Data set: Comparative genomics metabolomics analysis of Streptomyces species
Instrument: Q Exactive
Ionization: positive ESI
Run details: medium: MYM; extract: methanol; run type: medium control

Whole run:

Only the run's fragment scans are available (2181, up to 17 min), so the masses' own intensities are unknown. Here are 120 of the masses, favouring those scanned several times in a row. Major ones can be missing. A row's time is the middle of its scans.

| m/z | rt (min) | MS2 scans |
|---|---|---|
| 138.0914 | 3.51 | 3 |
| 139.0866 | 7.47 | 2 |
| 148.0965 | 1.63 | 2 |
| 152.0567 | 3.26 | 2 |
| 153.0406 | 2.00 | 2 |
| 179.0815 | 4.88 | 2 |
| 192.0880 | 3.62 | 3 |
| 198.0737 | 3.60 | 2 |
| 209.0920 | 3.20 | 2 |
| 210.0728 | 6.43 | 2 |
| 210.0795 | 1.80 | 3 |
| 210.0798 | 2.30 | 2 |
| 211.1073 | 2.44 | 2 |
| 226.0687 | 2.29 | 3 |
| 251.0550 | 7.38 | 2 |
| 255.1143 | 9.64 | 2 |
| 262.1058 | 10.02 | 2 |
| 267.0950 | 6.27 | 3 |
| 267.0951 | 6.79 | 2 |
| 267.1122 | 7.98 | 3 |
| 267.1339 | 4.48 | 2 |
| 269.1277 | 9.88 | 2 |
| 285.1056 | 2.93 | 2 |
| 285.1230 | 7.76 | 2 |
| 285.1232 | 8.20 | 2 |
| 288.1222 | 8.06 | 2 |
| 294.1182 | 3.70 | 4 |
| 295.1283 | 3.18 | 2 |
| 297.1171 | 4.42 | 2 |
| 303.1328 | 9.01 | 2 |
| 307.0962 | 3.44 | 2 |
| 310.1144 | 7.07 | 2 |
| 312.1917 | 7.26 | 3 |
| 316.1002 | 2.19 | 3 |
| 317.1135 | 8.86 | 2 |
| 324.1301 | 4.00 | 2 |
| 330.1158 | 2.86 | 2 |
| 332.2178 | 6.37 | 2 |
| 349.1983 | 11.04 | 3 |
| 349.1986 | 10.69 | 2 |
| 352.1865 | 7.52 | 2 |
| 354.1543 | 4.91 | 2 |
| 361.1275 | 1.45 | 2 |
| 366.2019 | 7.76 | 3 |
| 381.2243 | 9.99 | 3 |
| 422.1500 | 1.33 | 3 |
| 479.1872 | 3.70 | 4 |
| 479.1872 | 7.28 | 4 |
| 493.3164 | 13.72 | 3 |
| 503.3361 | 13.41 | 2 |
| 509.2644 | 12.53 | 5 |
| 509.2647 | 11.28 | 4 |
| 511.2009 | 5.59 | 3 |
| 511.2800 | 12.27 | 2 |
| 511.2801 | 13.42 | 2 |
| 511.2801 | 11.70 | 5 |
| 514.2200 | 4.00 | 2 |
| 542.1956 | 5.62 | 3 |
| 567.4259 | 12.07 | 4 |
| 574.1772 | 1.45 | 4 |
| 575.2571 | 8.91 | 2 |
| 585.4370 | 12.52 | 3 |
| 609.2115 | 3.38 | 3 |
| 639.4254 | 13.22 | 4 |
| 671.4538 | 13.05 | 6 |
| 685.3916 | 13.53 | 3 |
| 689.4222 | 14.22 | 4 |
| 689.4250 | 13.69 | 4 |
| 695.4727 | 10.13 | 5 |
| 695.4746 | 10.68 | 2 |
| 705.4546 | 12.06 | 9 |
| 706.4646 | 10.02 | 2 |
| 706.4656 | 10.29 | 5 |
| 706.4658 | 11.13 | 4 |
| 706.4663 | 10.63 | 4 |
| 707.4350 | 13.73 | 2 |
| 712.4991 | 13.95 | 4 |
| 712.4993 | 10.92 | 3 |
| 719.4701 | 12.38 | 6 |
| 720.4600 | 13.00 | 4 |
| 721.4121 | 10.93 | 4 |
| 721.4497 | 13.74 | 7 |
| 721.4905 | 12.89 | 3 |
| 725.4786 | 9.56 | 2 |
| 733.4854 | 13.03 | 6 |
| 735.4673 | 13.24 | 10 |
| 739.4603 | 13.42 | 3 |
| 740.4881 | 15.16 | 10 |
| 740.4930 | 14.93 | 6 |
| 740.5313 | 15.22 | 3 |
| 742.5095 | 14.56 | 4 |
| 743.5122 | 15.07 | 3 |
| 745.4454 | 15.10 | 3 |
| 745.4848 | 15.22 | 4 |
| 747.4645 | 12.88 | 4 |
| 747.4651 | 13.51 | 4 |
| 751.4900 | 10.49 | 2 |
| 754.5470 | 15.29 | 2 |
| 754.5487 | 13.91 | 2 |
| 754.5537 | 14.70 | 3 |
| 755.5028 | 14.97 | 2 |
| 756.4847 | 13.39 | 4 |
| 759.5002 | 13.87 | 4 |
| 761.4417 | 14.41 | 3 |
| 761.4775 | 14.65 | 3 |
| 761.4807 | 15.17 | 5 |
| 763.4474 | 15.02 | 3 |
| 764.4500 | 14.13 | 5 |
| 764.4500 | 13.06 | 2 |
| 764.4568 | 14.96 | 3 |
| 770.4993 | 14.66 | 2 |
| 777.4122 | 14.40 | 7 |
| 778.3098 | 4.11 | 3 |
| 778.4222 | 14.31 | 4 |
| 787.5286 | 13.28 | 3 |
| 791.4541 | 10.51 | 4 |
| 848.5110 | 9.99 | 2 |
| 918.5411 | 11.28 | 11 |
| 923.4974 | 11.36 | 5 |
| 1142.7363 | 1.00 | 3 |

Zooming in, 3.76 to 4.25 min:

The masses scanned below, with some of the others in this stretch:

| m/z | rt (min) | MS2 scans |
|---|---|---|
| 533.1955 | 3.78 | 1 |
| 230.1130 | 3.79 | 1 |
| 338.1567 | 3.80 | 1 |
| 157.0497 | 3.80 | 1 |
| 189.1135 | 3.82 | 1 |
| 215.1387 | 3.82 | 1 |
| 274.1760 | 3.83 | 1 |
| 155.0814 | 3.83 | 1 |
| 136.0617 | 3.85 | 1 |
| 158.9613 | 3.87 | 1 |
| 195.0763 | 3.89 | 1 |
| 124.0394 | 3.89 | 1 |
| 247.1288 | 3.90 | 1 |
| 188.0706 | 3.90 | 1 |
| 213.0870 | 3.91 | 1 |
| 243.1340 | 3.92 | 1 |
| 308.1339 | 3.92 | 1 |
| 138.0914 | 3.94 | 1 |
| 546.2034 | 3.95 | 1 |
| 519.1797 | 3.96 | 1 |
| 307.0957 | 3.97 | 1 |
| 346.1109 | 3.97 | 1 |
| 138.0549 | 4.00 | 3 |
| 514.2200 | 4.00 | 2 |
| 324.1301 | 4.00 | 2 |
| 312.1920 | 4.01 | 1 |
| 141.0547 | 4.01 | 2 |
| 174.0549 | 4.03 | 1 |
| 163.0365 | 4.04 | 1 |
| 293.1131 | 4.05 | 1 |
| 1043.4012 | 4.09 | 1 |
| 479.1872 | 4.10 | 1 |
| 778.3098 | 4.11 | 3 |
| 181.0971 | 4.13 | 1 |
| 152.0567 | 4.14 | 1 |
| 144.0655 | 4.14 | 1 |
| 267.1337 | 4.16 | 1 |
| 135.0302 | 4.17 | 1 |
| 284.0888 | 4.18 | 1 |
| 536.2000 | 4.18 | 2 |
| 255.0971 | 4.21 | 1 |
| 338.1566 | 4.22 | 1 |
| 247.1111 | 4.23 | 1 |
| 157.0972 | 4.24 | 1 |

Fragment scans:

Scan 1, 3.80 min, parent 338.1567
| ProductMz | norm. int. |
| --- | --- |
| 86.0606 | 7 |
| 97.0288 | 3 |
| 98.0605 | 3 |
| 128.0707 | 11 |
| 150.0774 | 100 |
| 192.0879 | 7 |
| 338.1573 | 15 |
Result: C13H20N7O4+; most likely C13H19N7O4 as [M+H]+. No structure assigned. Likely class: Purine nucleosides.
Peak assignments:
  86.0606 C4H8NO+
  128.0707 C6H10NO2+
  150.0774 C6H8N5+ (loss of C7H12N2O4)
  192.0879 C8H10N5O+ (loss of C5H10N2O3)
  338.1573 C13H20N7O4+ precursor

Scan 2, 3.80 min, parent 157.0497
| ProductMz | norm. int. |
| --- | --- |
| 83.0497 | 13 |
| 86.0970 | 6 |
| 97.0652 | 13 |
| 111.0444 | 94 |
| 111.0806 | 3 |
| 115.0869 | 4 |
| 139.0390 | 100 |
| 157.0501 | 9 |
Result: C7H9O4+; most likely C7H8O4 as [M+H]+. No structure assigned.
Peak assignments:
  83.0497 C5H7O+ (loss of C2H2O3)
  111.0444 C6H7O2+ (loss of CH2O2)
  139.0390 C7H7O3+ (loss of H2O)
  157.0501 C7H9O4+ precursor

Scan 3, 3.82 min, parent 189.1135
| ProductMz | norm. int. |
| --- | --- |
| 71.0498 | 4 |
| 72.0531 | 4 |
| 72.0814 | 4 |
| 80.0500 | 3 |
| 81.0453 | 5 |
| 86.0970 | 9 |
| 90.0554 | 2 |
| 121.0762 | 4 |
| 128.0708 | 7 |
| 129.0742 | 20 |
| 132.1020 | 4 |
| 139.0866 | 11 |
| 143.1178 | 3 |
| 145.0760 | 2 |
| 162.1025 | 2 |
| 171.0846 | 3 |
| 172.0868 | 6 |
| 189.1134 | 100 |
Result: Neutral losses: NH3 to 172.0868, HCN to 162.1025. Low-mass fragments fit 172.0868 C10H10N3+, 162.1025 C9H12N3+, 145.0760 C9H9N2+, 121.0762 C7H9N2+, 86.0970 C5H12N+, 81.0453 C4H5N2+, 80.0500 C5H6N+. Commonly read as 86.0970 (leucine or isoleucine immonium), though other structures fit.

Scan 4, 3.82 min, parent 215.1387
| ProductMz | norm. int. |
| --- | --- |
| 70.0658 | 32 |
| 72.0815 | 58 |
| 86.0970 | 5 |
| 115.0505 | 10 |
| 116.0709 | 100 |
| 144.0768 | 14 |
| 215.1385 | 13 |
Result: Likely Valylproline, CC(C)C(N)C(=O)N1CCCC1C(=O)O or a close isomer (C10H18N2O3, [M+H]+). Likely class: Carboxylic acids and derivatives.
Peak assignments:
  70.0658 C4H8N+ (loss of C6H11NO3)
  72.0815 C4H10N+ (loss of C6H9NO3)
  86.0970 C5H12N+ (loss of C5H7NO3)
  115.0505 C4H7N2O2+ (loss of C6H12O)
  116.0709 C5H10NO2+ (loss of C5H9NO)
  215.1385 C10H19N2O3+ precursor

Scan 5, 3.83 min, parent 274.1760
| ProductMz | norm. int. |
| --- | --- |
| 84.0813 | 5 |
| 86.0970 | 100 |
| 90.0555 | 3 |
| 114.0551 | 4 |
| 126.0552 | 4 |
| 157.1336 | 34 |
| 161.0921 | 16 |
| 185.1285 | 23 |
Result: C12H24N3O4+; most likely C12H23N3O4 as [M+H]+. No structure assigned. Likely class: Polypeptides.
Peak assignments:
  84.0813 C5H10N+ (loss of C7H14N2O4)
  86.0970 C5H12N+ (loss of C7H12N2O4)
  157.1336 C8H17N2O+ (loss of C4H7NO3)
  161.0921 C6H13N2O3+ (loss of C6H11NO)
  185.1285 C9H17N2O2+ (loss of C3H7NO2)
Possible structures for C12H23N3O4 [M+H]+ (probability):
  Ile-Ala-Ala, CCC(C)C(N)C(=O)NC(C)C(=O)NC(C)C(=O)O 0.13
  Leu-Ala-Ala, CC(C)CC(N)C(=O)NC(C)C(=O)NC(C)C(=O)O 0.07
  Ala-Ile-Ala, CCC(C)C(NC(=O)C(C)N)C(=O)NC(C)C(=O)O 0.05
  Ala-Leu-Ala, CC(C)CC(NC(=O)C(C)N)C(=O)NC(C)C(=O)O 0.03
  none of these 0.72

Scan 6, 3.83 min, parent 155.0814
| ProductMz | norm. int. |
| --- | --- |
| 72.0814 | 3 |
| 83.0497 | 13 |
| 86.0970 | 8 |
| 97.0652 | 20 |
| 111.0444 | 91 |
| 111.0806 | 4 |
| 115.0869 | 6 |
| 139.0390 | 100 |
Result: Tentative composition C7H11N2O2+.
Peak assignments:
  83.0497 C5H7O+ (loss of C2H4N2O)
  97.0652 C6H9O+ (loss of CH2N2O)
  111.0444 C6H7O2+ (loss of CH4N2)

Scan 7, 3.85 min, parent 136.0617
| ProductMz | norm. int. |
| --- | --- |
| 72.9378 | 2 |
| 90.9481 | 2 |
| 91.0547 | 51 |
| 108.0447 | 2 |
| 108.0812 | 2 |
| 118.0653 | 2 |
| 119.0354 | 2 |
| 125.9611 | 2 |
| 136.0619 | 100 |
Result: The ion is C5H6N5+.

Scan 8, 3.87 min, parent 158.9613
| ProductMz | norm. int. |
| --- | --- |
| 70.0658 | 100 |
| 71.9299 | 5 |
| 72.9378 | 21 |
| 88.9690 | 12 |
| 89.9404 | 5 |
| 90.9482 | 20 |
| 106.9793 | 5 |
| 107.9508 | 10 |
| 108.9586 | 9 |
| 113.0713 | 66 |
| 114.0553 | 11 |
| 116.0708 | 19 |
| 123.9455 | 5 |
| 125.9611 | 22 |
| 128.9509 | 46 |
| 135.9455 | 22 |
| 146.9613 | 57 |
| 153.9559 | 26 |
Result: Reads as salt cluster ion. This scan alone may not settle the call.

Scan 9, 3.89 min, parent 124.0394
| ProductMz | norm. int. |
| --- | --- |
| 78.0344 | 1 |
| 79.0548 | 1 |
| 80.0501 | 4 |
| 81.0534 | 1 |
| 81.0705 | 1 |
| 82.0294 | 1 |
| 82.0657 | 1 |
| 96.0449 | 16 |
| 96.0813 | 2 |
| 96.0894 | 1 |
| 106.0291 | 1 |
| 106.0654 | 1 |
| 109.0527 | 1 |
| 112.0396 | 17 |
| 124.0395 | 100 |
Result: The ion is C6H6NO2+.
Peak assignments:
  80.0501 C5H6N+ (loss of CO2)
  82.0294 C4H4NO+ (loss of C2H2O)
  96.0449 C5H6NO+ (loss of CO)
  106.0291 C6H4NO+ (loss of H2O)
  124.0395 C6H6NO2+ precursor

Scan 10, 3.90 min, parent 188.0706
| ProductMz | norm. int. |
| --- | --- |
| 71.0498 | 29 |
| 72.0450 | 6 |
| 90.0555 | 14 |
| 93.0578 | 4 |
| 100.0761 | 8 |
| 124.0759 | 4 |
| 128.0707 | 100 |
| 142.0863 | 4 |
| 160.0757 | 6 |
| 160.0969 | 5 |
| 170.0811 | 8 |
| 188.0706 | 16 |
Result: The ion is C11H10NO2+.

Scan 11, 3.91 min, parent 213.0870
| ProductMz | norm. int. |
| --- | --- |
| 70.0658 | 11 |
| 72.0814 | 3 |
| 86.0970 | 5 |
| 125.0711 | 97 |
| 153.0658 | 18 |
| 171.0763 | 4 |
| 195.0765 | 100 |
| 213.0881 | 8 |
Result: Tentatively O=C(O)CC1NC(=O)C2CCCN2C1=O or a related isomer (C9H12N2O4, [M+H]+). Likely class: Carboxylic acids and derivatives.
Peak assignments:
  70.0658 C4H8N+ (loss of C5H5NO4)
  125.0711 C6H9N2O+ (loss of C3H4O3)
  153.0658 C7H9N2O2+ (loss of C2H4O2)
  195.0765 C9H11N2O3+ (loss of H2O)
  213.0881 C9H13N2O4+ precursor

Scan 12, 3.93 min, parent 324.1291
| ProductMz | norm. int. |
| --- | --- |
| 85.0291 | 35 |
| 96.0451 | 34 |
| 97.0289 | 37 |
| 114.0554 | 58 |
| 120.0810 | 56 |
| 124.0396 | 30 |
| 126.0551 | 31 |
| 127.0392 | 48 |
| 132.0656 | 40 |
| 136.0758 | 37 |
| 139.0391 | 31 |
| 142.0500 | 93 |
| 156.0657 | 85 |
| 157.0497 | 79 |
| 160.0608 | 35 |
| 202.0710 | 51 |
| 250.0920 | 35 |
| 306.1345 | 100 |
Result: Tentative composition C12H22NO9+. This scan alone may not settle the call.
Peak assignments:
  85.0291 C4H5O2+
  96.0451 C5H6NO+
  97.0289 C5H5O2+
  114.0554 C5H8NO2+
  120.0810 C8H10N+
  124.0396 C6H6NO2+
  126.0551 C6H8NO2+ (loss of C6H14O7)
  127.0392 C6H7O3+ (loss of C6H15NO6)
  132.0656 C5H10NO3+ (loss of C7H12O6)
  136.0758 C8H10NO+
  139.0391 C7H7O3+
  142.0500 C6H8NO3+ (loss of C6H14O6)
  156.0657 C7H10NO3+ (loss of C5H12O6)
  157.0497 C7H9O4+ (loss of C5H13NO5)
  160.0608 C6H10NO4+ (loss of C6H12O5)
  202.0710 C8H12NO5+ (loss of C4H10O4)
  250.0920 C9H16NO7+ (loss of C3H6O2)

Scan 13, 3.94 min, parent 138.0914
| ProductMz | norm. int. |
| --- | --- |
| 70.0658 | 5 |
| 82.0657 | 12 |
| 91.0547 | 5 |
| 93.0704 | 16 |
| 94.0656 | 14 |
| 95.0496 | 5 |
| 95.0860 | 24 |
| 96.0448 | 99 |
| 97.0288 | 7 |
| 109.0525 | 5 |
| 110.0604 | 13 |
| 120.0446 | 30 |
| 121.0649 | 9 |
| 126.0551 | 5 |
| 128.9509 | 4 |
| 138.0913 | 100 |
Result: The ion is C8H12NO+.
Peak assignments:
  70.0658 C4H8N+ (loss of C4H4O)
  82.0657 C5H8N+ (loss of C3H4O)
  91.0547 C7H7+ (loss of CH5NO)
  93.0704 C7H9+ (loss of CH3NO)
  94.0656 C6H8N+ (loss of C2H4O)
  95.0496 C6H7O+ (loss of C2H5N)
  95.0860 C7H11+ (loss of HNCO)
  96.0448 C5H6NO+ (loss of C3H6)
  110.0604 C6H8NO+ (loss of C2H4)
  121.0649 C8H9O+ (loss of NH3)
  138.0913 C8H12NO+ precursor

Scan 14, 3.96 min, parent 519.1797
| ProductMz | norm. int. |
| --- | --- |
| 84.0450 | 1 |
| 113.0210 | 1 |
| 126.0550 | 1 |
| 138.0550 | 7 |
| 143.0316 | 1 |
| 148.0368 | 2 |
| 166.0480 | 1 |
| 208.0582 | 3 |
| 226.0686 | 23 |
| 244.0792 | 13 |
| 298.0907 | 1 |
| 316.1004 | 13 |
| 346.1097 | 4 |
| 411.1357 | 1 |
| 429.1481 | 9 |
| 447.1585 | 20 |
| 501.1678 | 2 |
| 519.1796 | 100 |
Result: [M+Na]+ of C19H32N2O13, probably (NAG)(NAM)-None, CC(=O)NC1C(OC2C(CO)OC(O)C(NC(C)=O)C2OC(C)C(=O)O)OC(CO)C(O)C1O. Likely class: Organooxygen compounds.
Peak assignments:
  84.0450 C4H6NO+
  113.0210 C3H6NaO3+
  126.0550 C6H8NO2+
  138.0550 C7H8NO2+
  143.0316 C4H8NaO4+
  148.0368 C6H7NNaO2+
  166.0480 C6H9NNaO3+
  208.0582 C8H11NNaO4+
  226.0686 C8H13NNaO5+
  244.0792 C8H15NNaO6+
  316.1004 C11H19NNaO8+
  429.1481 C16H26N2NaO10+ (loss of C3H6O3)
  447.1585 C16H28N2NaO11+ (loss of C3H4O2)
  519.1796 C19H32N2NaO13+ precursor
Possible structures for C19H32N2O13 [M+Na]+ (probability):
  (NAG)(NAM)-None, CC(=O)NC1C(OC2C(CO)OC(O)C(NC(C)=O)C2OC(C)C(=O)O)OC(CO)C(O)C1O 0.75
  CC(=O)NC(C=O)C(OC(C)C(=O)O)C(OC1OC(CO)C(O)C(O)C1NC(C)=O)C(O)CO 0.10
  beta-MurNAc-(1->4)-GlcpNAc, CC(=O)NC1C(O)OC(CO)C(OC2OC(CO)C(O)C(OC(C)C(=O)O)C2NC(C)=O)C1O 0.03
  none of these 0.12

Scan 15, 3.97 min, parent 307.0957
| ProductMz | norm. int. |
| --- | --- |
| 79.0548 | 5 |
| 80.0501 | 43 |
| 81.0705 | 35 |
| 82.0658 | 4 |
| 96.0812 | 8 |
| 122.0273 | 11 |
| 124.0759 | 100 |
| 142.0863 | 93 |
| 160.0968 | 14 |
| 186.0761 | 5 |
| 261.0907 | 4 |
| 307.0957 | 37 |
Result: C11H19N2O6S+; most likely C11H18N2O6S as [M+H]+. No structure assigned. Likely class: Carboxylic acids and derivatives.
Peak assignments:
  79.0548 C6H7+
  80.0501 C5H6N+
  81.0705 C6H9+
  96.0812 C6H10N+
  122.0273 C3H8NO2S+ (loss of C8H11NO4)
  124.0759 C7H10NO+ (loss of C4H9NO5S)
  142.0863 C7H12NO2+ (loss of C4H7NO4S)
  160.0968 C7H14NO3+ (loss of C4H5NO3S)
  186.0761 C8H12NO4+ (loss of C3H7NO2S)
  261.0907 C10H17N2O4S+ (loss of CH2O2)
  307.0957 C11H19N2O6S+ precursor

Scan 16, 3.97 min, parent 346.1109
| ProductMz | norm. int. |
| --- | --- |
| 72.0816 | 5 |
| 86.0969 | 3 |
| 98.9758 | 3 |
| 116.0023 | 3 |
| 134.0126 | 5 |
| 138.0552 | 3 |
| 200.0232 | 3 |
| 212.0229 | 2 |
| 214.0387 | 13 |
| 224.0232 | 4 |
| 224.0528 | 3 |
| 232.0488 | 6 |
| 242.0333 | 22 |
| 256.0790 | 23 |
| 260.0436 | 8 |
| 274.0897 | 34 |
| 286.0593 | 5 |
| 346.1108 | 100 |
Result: C12H21NNaO9+; most likely C12H21NO9 as [M+Na]+. No structure assigned.
Peak assignments:
  72.0816 C4H10N+
  86.0969 C5H12N+
  138.0552 C7H8NO2+
  224.0528 C8H11NNaO5+ (loss of C4H10O4)
  256.0790 C9H15NNaO6+ (loss of C3H6O3)
  274.0897 C9H17NNaO7+ (loss of C3H4O2)
  346.1108 C12H21NNaO9+ precursor

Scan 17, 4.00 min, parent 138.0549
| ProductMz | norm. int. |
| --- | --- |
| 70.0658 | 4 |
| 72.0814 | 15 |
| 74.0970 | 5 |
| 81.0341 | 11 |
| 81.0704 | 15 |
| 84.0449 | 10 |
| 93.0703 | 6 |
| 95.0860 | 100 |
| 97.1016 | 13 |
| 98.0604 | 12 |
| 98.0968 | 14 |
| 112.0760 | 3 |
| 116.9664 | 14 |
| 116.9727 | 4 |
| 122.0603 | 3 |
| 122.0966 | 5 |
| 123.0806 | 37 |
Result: Tentative composition C7H8NO2+. Possibly formed in the source. Some main peaks are unassigned, so the spectrum may be mixed.

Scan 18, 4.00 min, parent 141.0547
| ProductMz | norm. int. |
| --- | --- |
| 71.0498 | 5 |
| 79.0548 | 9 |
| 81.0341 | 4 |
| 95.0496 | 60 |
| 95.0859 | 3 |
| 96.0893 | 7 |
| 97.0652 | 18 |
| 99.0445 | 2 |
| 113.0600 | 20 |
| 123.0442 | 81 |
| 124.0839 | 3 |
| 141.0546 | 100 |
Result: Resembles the [M+H-H2O]+ spectrum of 3,4-dihydroxyphenylglycol (OCC(O)c1ccc(O)c(O)c1, m/z 153.0546); the precursor differs by -C. Ion formula C7H9O3+. The link is tentative.
Peak assignments:
  71.0498 C4H7O+ (loss of C3H2O2)
  79.0548 C6H7+ (loss of CH2O3)
  81.0341 C5H5O+ (loss of C2H4O2)
  95.0496 C6H7O+ (loss of CH2O2)
  97.0652 C6H9O+ (loss of CO2)
  99.0445 C5H7O2+ (loss of C2H2O)
  113.0600 C6H9O2+ (loss of CO)
  123.0442 C7H7O2+ (loss of H2O)
  141.0546 C7H9O3+ precursor

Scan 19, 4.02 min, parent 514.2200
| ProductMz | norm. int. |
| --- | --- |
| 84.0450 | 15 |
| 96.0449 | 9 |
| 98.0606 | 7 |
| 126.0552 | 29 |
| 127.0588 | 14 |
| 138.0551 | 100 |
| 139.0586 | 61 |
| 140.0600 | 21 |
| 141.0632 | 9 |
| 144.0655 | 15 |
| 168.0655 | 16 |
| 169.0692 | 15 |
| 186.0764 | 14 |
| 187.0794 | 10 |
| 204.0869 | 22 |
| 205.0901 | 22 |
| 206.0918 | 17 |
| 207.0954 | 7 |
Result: Low-mass fragments fit 168.0655 C8H10NO3+, 144.0655 C6H10NO3+, 138.0551 C7H8NO2+, 126.0552 C6H8NO2+, 98.0606 C5H8NO+, 96.0449 C5H6NO+, 84.0450 C4H6NO+. Commonly read as 84.0450 (glutamate or glutamine fragment), though other structures fit.

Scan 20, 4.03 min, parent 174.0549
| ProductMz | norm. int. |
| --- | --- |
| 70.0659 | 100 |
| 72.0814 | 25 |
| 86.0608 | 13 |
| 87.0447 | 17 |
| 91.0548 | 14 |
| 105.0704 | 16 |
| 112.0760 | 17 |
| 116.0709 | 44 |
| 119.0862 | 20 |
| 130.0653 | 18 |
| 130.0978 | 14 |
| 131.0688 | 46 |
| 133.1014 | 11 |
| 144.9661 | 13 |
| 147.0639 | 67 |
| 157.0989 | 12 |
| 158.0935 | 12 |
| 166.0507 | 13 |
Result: Tentative composition C10H8NO2+. Some main peaks are unassigned, so the spectrum may be mixed.

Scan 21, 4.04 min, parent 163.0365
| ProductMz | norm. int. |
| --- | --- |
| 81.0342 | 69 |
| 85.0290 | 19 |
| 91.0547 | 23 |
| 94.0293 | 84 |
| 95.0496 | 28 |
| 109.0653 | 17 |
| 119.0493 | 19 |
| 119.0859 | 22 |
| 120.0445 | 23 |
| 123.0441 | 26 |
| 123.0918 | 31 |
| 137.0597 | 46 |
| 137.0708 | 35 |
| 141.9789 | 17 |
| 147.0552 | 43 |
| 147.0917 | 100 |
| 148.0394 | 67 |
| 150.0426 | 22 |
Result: The ion is C7H8NaO3+. This ion alone may not settle the call. Some main peaks are unassigned, so the spectrum may be mixed.

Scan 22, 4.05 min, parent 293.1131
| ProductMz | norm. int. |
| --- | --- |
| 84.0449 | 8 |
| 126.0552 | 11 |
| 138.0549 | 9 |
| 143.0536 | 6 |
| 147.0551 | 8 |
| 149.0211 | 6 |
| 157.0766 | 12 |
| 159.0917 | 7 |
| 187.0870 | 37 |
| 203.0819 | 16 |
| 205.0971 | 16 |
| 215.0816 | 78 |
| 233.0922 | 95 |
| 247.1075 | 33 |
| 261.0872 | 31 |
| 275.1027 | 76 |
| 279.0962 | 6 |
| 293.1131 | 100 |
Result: The ion is C14H17N2O5+.
Peak assignments:
  84.0449 C4H6NO+
  126.0552 C6H8NO2+ (loss of C8H9NO3)
  138.0549 C7H8NO2+ (loss of C7H9NO3)
  147.0551 C8H7N2O+ (loss of C6H10O4)
  157.0766 C10H9N2+ (loss of C4H8O5)
  159.0917 C10H11N2+ (loss of C4H6O5)
  187.0870 C11H11N2O+ (loss of C3H6O4)
  203.0819 C11H11N2O2+ (loss of C3H6O3)
  205.0971 C11H13N2O2+ (loss of C3H4O3)
  215.0816 C12H11N2O2+ (loss of C2H6O3)
  233.0922 C12H13N2O3+ (loss of C2H4O2)
  247.1075 C13H15N2O3+ (loss of CH2O2)
  261.0872 C13H13N2O4+ (loss of CH4O)
  275.1027 C14H15N2O4+ (loss of H2O)
  293.1131 C14H17N2O5+ precursor

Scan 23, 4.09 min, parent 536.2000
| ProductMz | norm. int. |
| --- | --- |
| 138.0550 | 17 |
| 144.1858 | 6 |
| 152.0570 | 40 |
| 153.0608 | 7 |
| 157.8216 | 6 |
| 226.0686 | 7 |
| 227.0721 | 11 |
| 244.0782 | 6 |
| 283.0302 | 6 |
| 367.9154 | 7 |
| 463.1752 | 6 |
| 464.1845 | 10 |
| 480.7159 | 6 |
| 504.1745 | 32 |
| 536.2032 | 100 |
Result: Neutral losses: CH4O to 504.1745. Low-mass fragments fit 138.0550 C7H8NO2+.

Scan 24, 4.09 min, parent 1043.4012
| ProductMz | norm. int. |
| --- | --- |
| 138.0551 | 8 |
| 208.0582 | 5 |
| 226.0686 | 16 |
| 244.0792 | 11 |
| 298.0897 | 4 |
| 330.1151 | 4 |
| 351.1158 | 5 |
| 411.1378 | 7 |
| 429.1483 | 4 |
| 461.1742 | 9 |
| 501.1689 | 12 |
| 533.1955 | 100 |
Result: Tentative composition C40H68N4NaO26+. This ion alone may not settle the call. Some main peaks are unassigned, so the spectrum may be mixed.

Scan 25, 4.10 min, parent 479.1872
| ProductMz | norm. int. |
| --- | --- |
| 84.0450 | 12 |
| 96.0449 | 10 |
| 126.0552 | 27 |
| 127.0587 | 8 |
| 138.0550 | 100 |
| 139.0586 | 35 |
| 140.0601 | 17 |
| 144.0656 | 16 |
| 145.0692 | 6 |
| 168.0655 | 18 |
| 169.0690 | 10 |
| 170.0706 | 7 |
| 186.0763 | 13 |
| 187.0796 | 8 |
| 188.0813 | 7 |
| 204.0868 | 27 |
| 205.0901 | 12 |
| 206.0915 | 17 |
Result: Likely (NAG)(NAM)-None, CC(=O)NC1C(OC2C(CO)OC(O)C(NC(C)=O)C2OC(C)C(=O)O)OC(CO)C(O)C1O or a close isomer (C19H32N2O13, [M+H-H2O]+). Likely class: Organooxygen compounds.
Peak assignments:
  84.0450 C4H6NO+
  96.0449 C5H6NO+
  126.0552 C6H8NO2+
  138.0550 C7H8NO2+
  144.0656 C6H10NO3+
  168.0655 C8H10NO3+
  186.0763 C8H12NO4+
  204.0868 C8H14NO5+
Possible structures (probability):
  (NAG)(NAM)-None, CC(=O)NC1C(OC2C(CO)OC(O)C(NC(C)=O)C2OC(C)C(=O)O)OC(CO)C(O)C1O as [M+H-H2O]+ 0.12
  (NAG)(anNAM)-None, CC(=O)NC1C(OC2C3COC(O3)C(NC(C)=O)C2OC(C)C(=O)O)OC(CO)C(O)C1O as [M+H]+ 0.04
  none of these 0.84

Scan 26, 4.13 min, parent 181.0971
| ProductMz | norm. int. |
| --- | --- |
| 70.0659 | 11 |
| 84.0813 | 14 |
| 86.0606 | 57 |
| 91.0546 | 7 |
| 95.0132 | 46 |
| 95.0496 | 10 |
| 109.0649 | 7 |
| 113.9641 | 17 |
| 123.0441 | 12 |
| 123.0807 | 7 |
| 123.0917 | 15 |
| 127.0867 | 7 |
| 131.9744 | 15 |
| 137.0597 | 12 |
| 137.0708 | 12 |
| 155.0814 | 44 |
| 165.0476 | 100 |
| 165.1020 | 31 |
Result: The ion is C9H13N2O2+. This scan alone may not settle the call.
Peak assignments:
  70.0659 C4H8N+ (loss of C5H5NO2)
  84.0813 C5H10N+ (loss of C4H3NO2)
  86.0606 C4H8NO+ (loss of C5H5NO)
  91.0546 C7H7+ (loss of C2H6N2O2)
  95.0132 C5H3O2+ (loss of C4H10N2)
  95.0496 C6H7O+ (loss of C3H6N2O)
  109.0649 C7H9O+ (loss of C2H4N2O)
  123.0441 C7H7O2+ (loss of C2H6N2)
  123.0807 C8H11O+ (loss of CH2N2O)
  123.0917 C7H11N2+ (loss of C2H2O2)
  127.0867 C6H11N2O+ (loss of C3H2O)
  137.0597 C8H9O2+ (loss of CH4N2)
  137.0708 C7H9N2O+ (loss of C2H4O)
  155.0814 C7H11N2O2+ (loss of C2H2)

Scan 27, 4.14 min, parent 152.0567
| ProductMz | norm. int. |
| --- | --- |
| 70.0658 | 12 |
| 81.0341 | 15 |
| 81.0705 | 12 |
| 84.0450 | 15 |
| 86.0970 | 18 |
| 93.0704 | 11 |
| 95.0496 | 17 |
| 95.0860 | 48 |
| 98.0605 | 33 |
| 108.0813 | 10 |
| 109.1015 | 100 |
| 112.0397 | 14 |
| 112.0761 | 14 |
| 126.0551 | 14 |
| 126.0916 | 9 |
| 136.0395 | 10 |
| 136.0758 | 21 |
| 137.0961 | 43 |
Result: Tentative composition C5H6N5O+. This scan alone may not settle the call. Some main peaks are unassigned, so the spectrum may be mixed.

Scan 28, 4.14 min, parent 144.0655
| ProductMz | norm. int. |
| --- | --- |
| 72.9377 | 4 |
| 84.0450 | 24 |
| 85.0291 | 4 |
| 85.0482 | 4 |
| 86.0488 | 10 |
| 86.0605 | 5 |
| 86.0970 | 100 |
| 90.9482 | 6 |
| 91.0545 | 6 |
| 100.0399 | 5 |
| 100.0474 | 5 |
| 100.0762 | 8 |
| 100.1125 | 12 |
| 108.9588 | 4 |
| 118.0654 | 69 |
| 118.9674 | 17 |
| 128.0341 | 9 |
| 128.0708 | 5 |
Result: Tentative composition C6H10NO3+. Possibly formed in the source. Some main peaks are unassigned, so the spectrum may be mixed.

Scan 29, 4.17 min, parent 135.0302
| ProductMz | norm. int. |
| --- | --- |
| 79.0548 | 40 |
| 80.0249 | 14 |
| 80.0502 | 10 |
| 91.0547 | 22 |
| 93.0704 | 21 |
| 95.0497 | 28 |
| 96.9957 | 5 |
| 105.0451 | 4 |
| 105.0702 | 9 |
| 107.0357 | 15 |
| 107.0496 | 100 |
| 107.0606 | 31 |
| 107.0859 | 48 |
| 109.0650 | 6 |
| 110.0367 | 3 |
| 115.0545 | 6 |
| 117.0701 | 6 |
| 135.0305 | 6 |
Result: Tentative composition C5H3N4O+. This ion alone may not settle the call.

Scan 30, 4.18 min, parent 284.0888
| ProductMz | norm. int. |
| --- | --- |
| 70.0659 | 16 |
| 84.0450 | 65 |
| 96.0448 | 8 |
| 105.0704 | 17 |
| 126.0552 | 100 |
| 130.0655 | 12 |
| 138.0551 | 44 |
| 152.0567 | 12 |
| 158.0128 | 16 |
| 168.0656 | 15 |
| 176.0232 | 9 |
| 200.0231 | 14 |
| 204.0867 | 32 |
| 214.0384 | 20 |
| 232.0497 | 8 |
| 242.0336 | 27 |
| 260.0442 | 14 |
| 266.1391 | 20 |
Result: Low-mass fragments fit 168.0656 C8H10NO3+, 138.0551 C7H8NO2+, 130.0655 C9H8N+, 126.0552 C6H8NO2+, 105.0704 C8H9+, 96.0448 C5H6NO+, 84.0450 C4H6NO+. Commonly read as 84.0450 (glutamate or glutamine fragment), though other structures fit. Ranked ion formulas (unconfirmed): C9H19NO7P+, score 0.25.

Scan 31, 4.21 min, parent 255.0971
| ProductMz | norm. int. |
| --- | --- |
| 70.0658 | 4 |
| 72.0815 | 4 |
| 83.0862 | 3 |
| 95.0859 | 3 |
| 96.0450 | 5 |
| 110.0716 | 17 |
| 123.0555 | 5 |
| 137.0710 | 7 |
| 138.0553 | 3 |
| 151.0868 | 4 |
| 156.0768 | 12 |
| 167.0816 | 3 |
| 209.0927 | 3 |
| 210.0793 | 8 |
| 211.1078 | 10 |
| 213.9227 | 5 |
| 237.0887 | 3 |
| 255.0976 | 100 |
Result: Neutral losses: CO2 to 211.1078, CH2O2 to 209.0927, C5H8O4 to 123.0555. Low-mass fragments fit 167.0816 C8H11N2O2+, 151.0868 C8H11N2O+, 138.0553 C7H8NO2+, 137.0710 C7H9N2O+, 123.0555 C6H7N2O+, 110.0716 C5H8N3+, 96.0450 C5H6NO+, 95.0859 C7H11+, 83.0862 C6H11+. Commonly read as 110.0716 (histidine immonium), though other structures fit.

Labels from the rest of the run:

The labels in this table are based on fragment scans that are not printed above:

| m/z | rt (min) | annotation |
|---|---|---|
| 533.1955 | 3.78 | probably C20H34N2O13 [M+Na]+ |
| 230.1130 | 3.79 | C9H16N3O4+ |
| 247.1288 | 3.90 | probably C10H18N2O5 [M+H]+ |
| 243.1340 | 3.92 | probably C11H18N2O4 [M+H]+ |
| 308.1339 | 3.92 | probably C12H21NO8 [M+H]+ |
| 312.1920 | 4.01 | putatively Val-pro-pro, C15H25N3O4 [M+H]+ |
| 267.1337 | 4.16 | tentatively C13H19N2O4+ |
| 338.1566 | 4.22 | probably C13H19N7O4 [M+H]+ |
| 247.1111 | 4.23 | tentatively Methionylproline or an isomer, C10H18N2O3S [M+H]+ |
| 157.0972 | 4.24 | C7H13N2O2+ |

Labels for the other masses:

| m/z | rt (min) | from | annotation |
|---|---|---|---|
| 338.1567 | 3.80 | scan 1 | probably C13H19N7O4 [M+H]+ |
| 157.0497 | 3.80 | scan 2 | probably C7H8O4 [M+H]+ |
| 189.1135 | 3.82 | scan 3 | unknown |
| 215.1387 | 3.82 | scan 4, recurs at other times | likely Valylproline or an isomer, C10H18N2O3 [M+H]+ (perhaps background, or a peak's tail) |
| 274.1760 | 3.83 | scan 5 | probably C12H23N3O4 [M+H]+ |
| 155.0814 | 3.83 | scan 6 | tentatively C7H11N2O2+ |
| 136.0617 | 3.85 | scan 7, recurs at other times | probably C5H6N5+ (perhaps background, or a peak's tail) |
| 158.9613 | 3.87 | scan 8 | probably a salt cluster ion |
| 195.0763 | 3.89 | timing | probably [M+H-H2O]+ of the molecule that gives 213.0870 (tentatively O=C(O)CC1NC(=O)C2CCCN2C1=O or an isomer) |
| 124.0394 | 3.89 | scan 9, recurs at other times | C6H6NO2+ (perhaps background, or a peak's tail) |
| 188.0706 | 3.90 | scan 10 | probably C11H10NO2+ |
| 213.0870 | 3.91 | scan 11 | tentatively O=C(O)CC1NC(=O)C2CCCN2C1=O or an isomer, C9H12N2O4 [M+H]+ |
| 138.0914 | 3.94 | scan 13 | C8H12NO+ |
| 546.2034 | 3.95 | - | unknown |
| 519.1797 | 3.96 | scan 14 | likely (NAG)(NAM)-None, C19H32N2O13 [M+Na]+ |
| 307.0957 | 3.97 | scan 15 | probably C11H18N2O6S [M+H]+ |
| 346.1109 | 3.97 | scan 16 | probably C12H21NO9 [M+Na]+ |
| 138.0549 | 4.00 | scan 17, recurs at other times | tentatively C7H8NO2+ (the spectrum may be mixed) (perhaps background, or a peak's tail) |
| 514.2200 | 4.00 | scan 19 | unknown |
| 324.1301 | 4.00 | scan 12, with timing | probably [M+H]+ of the molecule that gives 346.1109 (C12H21NO9) |
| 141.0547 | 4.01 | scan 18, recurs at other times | C7H9O3+ (perhaps background, or a peak's tail) |
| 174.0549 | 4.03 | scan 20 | tentatively C10H8NO2+ (the spectrum may be mixed) |
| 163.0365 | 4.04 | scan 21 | probably C7H8NaO3+ (the spectrum may be mixed) |
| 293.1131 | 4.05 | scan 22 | C14H17N2O5+ |
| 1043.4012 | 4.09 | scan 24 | tentatively C40H68N4NaO26+ (the spectrum may be mixed) |
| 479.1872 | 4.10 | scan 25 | likely (NAG)(NAM)-None or an isomer, C19H32N2O13 [M+H-H2O]+ |
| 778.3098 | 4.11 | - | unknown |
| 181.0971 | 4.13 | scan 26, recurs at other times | probably C9H13N2O2+ (perhaps background, or a peak's tail) |
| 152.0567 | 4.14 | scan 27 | tentatively C5H6N5O+ (the spectrum may be mixed) |
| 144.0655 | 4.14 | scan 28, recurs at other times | tentatively C6H10NO3+ (the spectrum may be mixed) (perhaps background, or a peak's tail) |
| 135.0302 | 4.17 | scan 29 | tentatively C5H3N4O+ |
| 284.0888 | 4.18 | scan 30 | unknown |
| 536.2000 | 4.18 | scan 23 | unknown |
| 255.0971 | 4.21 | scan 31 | unknown |

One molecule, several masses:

- At 3.91 min, 2 masses probably come from one molecule, tentatively O=C(O)CC1NC(=O)C2CCCN2C1=O or an isomer (C9H12N2O4): 213.0870 [M+H]+ and 195.0763 [M+H-H2O]+.
- At 3.97 min, 2 masses probably come from one molecule, C12H21NO9: 346.1109 [M+Na]+ and 324.1301 [M+H]+.